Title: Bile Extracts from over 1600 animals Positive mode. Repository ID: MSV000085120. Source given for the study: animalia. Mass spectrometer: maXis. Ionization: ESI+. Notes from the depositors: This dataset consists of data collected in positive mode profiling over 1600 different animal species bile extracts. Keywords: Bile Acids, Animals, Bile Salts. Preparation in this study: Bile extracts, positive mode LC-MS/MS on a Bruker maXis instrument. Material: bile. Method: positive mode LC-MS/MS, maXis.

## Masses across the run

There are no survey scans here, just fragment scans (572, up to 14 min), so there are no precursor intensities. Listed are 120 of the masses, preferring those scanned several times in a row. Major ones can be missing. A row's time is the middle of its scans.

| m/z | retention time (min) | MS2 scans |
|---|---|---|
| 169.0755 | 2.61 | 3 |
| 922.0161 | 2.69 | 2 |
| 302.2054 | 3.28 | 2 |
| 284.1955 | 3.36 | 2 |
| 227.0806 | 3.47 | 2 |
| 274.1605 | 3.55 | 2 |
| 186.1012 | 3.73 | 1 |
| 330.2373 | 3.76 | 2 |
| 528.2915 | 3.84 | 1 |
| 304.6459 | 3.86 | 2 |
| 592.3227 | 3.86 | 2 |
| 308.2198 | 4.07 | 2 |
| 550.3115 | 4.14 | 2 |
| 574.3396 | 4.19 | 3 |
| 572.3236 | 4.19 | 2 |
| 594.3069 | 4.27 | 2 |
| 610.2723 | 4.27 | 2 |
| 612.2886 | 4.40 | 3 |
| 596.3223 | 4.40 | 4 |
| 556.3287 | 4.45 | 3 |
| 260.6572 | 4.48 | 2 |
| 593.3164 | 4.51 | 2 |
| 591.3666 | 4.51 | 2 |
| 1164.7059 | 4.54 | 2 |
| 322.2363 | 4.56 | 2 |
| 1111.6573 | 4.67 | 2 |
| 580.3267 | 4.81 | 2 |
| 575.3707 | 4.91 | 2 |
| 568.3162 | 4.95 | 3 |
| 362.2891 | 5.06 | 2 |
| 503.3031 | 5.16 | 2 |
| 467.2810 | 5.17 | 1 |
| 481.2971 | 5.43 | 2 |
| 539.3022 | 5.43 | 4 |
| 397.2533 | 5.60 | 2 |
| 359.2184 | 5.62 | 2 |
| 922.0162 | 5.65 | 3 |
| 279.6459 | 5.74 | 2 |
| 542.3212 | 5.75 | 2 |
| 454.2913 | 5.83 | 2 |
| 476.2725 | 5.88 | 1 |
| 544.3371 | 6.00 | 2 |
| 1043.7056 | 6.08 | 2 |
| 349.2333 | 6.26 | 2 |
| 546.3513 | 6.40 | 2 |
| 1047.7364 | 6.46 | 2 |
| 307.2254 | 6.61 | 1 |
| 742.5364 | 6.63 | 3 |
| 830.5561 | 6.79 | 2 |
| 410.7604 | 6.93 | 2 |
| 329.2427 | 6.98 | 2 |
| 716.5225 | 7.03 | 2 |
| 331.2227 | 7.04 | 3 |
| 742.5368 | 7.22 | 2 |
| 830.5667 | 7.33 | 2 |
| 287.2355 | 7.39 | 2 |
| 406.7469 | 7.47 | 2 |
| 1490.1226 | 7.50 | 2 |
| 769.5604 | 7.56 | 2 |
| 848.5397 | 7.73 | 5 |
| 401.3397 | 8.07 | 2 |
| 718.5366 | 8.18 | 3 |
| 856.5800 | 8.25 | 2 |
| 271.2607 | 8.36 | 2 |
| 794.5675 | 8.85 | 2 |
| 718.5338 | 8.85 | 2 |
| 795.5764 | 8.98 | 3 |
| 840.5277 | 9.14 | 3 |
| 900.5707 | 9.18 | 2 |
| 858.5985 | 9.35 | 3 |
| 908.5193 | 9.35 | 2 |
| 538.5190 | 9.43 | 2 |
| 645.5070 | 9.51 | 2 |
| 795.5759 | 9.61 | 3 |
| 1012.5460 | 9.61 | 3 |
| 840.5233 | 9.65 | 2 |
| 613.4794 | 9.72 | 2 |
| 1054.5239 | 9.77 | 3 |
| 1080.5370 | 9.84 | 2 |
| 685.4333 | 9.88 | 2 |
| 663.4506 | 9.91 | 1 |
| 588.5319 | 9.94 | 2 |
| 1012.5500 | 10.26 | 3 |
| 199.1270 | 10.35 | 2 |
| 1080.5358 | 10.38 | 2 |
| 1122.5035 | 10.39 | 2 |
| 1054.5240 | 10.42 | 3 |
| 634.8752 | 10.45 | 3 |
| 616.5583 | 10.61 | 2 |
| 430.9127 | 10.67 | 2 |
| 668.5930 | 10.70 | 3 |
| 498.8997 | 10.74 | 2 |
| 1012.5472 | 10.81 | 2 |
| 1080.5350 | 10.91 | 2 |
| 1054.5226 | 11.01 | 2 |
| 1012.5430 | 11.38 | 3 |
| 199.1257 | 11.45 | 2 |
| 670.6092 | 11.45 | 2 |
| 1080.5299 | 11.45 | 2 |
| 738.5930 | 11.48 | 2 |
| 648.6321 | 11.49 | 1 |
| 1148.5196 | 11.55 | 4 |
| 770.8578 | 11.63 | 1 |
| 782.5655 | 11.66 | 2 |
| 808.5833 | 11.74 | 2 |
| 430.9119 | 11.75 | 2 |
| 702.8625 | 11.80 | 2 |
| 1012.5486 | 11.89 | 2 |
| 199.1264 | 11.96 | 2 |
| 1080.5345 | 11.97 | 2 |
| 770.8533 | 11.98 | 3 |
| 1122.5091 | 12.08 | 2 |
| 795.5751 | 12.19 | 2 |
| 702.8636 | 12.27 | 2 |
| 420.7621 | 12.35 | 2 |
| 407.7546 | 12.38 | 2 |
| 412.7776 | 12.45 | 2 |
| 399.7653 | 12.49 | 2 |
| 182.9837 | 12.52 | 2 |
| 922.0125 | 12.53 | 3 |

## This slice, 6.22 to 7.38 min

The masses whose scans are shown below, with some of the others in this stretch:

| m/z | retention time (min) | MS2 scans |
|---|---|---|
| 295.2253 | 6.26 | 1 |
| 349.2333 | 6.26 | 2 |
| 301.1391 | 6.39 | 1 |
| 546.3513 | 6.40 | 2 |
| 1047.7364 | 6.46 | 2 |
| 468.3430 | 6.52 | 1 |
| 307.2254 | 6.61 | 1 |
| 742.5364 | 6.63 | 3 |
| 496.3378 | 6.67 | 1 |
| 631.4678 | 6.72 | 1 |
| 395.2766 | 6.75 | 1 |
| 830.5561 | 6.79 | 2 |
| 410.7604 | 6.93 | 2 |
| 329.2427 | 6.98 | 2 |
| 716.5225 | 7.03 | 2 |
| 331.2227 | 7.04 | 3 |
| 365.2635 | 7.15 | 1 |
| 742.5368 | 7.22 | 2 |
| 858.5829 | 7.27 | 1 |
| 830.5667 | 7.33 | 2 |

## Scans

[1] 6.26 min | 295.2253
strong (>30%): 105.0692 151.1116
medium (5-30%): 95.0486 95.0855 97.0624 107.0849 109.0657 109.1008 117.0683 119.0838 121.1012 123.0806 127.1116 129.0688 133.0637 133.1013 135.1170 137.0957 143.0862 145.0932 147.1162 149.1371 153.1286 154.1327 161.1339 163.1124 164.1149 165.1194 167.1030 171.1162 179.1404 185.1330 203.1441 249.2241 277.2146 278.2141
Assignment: C18H31O3+; most likely C18H30O3 as [M+H]+. No structure assigned.
Assigned peaks:
277.2146 C18H29O2+ (H2O lost)
151.1116 C10H15O+
147.1162 C11H15+
137.0957 C9H13O+
135.1170 C10H15+
133.1013 C10H13+
133.0637 C9H9O+
129.0688 C10H9+
127.1116 C8H15O+
123.0806 C8H11O+
121.1012 C9H13+
119.0838 C9H11+
117.0683 C9H9+
109.1008 C8H13+
107.0849 C8H11+
105.0692 C8H9+
95.0855 C7H11+
95.0486 C6H7O+

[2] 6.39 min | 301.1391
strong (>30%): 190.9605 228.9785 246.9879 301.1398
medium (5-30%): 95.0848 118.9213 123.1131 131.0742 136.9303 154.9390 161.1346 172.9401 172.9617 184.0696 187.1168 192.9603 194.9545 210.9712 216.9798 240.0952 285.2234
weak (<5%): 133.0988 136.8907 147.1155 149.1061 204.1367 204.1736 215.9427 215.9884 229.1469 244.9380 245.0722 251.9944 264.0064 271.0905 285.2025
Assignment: Tentative composition C16H22NaO4+. Another ion of the same compound would help confirm this. Much of the strong signal is not assigned to this ion.

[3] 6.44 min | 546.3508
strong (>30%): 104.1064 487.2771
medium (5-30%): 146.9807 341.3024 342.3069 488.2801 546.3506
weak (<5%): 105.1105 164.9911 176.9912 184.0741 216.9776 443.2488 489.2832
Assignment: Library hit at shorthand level: LPC 18:0 | C26H54NO7P | [M+Na]+.
Assigned peaks:
546.3506 C26H54NNaO7P+ precursor
487.2771 C23H45NaO7P+ (C3H9N lost)
443.2488 C21H41NaO6P+
341.3024 C21H41O3+
176.9912 C3H7NaO5P+
146.9807 C2H5NaO4P+
104.1064 C5H14NO+

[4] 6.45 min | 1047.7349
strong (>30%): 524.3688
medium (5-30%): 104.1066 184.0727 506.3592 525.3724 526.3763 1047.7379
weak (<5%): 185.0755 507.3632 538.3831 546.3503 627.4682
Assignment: Comes out with scan 3, and together they fit one molecule, C26H54NO7P, as [M+Na]+ there and [2M+H]+ here. So this ion is probably C52H109N2O14P2+.

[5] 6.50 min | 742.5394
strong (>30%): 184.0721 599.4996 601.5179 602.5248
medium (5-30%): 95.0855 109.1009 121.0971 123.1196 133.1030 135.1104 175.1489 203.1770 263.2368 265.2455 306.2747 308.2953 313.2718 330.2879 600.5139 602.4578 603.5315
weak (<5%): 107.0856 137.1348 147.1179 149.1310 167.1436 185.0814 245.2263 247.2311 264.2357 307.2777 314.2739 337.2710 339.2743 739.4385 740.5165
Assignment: Ion formula C41H77NO8P+; adduct and structure open.
Assigned peaks:
603.5315 C39H71O4+
602.5248 C35H73NO4P+
601.5179 C39H69O4+
599.4996 C39H67O4+
337.2710 C21H37O3+
313.2718 C19H37O3+
263.2368 C18H31O+
245.2263 C18H29+
203.1770 C15H23+
109.1009 C8H13+
107.0856 C8H11+
95.0855 C7H11+

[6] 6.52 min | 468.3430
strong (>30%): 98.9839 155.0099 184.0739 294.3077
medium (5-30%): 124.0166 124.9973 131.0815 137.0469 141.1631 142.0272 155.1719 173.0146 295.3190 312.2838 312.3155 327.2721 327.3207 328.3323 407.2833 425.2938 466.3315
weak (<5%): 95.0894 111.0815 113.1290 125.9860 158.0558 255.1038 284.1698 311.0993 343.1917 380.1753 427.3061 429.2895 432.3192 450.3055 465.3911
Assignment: Tentative composition C23H51NO6P+.

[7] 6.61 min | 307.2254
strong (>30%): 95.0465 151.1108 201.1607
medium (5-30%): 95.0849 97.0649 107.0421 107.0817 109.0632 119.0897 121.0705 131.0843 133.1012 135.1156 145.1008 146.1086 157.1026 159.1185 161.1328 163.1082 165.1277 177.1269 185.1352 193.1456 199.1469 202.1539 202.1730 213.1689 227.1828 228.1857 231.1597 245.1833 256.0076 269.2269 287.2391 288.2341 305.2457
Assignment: Tentative composition C19H31O3+.

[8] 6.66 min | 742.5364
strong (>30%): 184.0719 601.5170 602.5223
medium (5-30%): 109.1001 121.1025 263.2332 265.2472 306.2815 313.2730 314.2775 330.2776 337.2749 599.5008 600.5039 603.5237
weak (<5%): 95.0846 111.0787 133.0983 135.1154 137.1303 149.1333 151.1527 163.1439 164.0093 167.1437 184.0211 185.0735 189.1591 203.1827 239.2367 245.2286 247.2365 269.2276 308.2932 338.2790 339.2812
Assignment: Ion formula C41H77NO8P+; adduct and structure open.
Assigned peaks:
601.5170 C39H69O4+
600.5039 C35H71NO4P+
599.5008 C39H67O4+
330.2776 C22H36NO+
313.2730 C19H37O3+
308.2932 C20H38NO+
239.2367 C16H31O+
164.0093 C4H7NO4P+
109.1001 C8H13+

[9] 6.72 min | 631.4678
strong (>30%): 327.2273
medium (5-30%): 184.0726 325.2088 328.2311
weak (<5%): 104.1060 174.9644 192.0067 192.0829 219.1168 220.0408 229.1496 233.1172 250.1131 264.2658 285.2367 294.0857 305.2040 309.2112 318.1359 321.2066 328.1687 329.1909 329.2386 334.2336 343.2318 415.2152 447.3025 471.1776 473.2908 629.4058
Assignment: Tentative composition C40H64NaO4+.
Assigned peaks:
327.2273 C20H32NaO2+

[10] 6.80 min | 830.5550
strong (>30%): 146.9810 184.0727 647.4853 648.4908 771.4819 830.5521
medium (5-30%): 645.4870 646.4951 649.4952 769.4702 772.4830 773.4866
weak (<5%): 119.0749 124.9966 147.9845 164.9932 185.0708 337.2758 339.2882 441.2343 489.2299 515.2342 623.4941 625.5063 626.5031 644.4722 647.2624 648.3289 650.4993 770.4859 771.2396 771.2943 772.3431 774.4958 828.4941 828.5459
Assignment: Tentative composition C42H82NNaO11P+.
Assigned peaks:
830.5521 C42H82NNaO11P+ precursor
146.9810 C2H5NaO4P+

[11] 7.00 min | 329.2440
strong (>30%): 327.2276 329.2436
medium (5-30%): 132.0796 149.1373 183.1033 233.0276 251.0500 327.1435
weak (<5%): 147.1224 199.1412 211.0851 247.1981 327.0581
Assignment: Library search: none. Ranked ion formulas (unconfirmed): C17H33N2O4+ 0.09.

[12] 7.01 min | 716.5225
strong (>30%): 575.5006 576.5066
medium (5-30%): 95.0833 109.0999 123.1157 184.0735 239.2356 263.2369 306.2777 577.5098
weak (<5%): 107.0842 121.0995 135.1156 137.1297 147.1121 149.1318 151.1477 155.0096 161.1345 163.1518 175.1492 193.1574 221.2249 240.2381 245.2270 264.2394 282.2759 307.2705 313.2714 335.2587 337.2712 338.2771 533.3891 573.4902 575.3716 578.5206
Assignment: Ion formula C39H75NO8P+; adduct and structure open. Likely class: Glycerophospholipids.
Assigned peaks:
575.5006 C37H67O4+
313.2714 C19H37O3+
306.2777 C20H36NO+
263.2369 C18H31O+
239.2356 C16H31O+
123.1157 C9H15+
109.0999 C8H13+

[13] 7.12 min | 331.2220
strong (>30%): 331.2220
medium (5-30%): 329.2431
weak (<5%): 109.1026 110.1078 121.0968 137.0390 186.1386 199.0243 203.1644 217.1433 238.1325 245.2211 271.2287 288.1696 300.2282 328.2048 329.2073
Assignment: Tentative composition C19H32NaO3+. Another ion of the same compound would help confirm this.

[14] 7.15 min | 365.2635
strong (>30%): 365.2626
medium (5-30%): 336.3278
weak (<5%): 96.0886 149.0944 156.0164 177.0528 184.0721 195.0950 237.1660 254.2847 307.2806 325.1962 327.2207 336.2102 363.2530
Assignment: Tentative composition C20H38NaO4+. Another ion of the same compound would help confirm this.

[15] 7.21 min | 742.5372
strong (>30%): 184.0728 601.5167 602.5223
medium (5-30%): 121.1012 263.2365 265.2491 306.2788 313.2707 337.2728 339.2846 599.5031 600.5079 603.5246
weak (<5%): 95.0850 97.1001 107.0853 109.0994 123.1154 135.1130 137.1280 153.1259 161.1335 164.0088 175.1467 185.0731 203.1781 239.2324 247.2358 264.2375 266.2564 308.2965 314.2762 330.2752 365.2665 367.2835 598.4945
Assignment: Ion formula C41H77NO8P+; adduct and structure open.
Assigned peaks:
601.5167 C39H69O4+
599.5031 C39H67O4+
337.2728 C21H37O3+
313.2707 C19H37O3+
306.2788 C20H36NO+
265.2491 C18H33O+
263.2365 C18H31O+
164.0088 C4H7NO4P+
123.1154 C9H15+
121.1012 C9H13+
95.0850 C7H11+

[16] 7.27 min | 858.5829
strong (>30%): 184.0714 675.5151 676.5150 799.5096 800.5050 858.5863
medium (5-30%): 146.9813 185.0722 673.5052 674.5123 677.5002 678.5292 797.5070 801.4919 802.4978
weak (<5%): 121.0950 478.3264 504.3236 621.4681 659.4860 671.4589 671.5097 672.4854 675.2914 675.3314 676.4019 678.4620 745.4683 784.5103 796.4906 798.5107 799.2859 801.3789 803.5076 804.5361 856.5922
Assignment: C46H85NO11P+; most likely C46H84NO11P as [M+H]+. No structure assigned. A better scan would help confirm this.
Assigned peaks:
858.5863 C46H85NO11P+ precursor
800.5050 C42H75NO11P+ (C4H10 lost)
799.5096 C43H76O11P+ (C3H9N lost)
677.5002 C44H70O3P+
675.5151 C41H71O7+

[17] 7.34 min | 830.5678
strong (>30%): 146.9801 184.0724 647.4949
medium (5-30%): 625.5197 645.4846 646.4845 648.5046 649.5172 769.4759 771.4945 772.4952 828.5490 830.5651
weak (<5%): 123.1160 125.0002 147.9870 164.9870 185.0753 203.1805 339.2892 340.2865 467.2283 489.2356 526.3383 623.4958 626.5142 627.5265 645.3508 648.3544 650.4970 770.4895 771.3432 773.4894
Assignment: Ion formula C46H82NNaO8P+; adduct and structure open. Likely class: Glycerophospholipids.
Assigned peaks:
830.5651 C46H82NNaO8P+ precursor
146.9801 C2H5NaO4P+

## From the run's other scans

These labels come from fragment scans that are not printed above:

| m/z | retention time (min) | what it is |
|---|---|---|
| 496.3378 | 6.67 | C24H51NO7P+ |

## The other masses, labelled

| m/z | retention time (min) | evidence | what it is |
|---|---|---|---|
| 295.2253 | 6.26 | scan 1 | probably C18H30O3 [M+H]+ |
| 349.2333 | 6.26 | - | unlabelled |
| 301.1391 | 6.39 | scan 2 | tentatively C16H22NaO4+ (the spectrum may be mixed) |
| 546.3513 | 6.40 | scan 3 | putatively LPC 18:0, C26H54NO7P [M+Na]+ |
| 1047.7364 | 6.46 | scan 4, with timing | probably [2M+H]+ of the molecule that gives 546.3513 (putatively LPC 18:0) |
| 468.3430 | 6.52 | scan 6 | tentatively C23H51NO6P+ |
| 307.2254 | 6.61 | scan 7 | tentatively C19H31O3+ |
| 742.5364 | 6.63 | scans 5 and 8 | C41H77NO8P+ |
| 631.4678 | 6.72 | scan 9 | tentatively C40H64NaO4+ |
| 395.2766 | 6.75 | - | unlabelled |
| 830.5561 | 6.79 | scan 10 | tentatively C42H82NNaO11P+ |
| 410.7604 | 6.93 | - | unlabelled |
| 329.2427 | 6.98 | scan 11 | unlabelled |
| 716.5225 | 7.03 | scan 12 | C39H75NO8P+ |
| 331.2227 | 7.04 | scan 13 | tentatively C19H32NaO3+ |
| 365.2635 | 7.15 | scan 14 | tentatively C20H38NaO4+ |
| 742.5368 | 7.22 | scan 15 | C41H77NO8P+ |
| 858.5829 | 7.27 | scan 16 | probably C46H84NO11P [M+H]+ |
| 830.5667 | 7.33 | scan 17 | C46H82NNaO8P+ |

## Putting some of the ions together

- At 6.40 min, 2 masses probably come from one molecule, putatively LPC 18:0 (C26H54NO7P): 546.3513 [M+Na]+ and 1047.7364 [2M+H]+.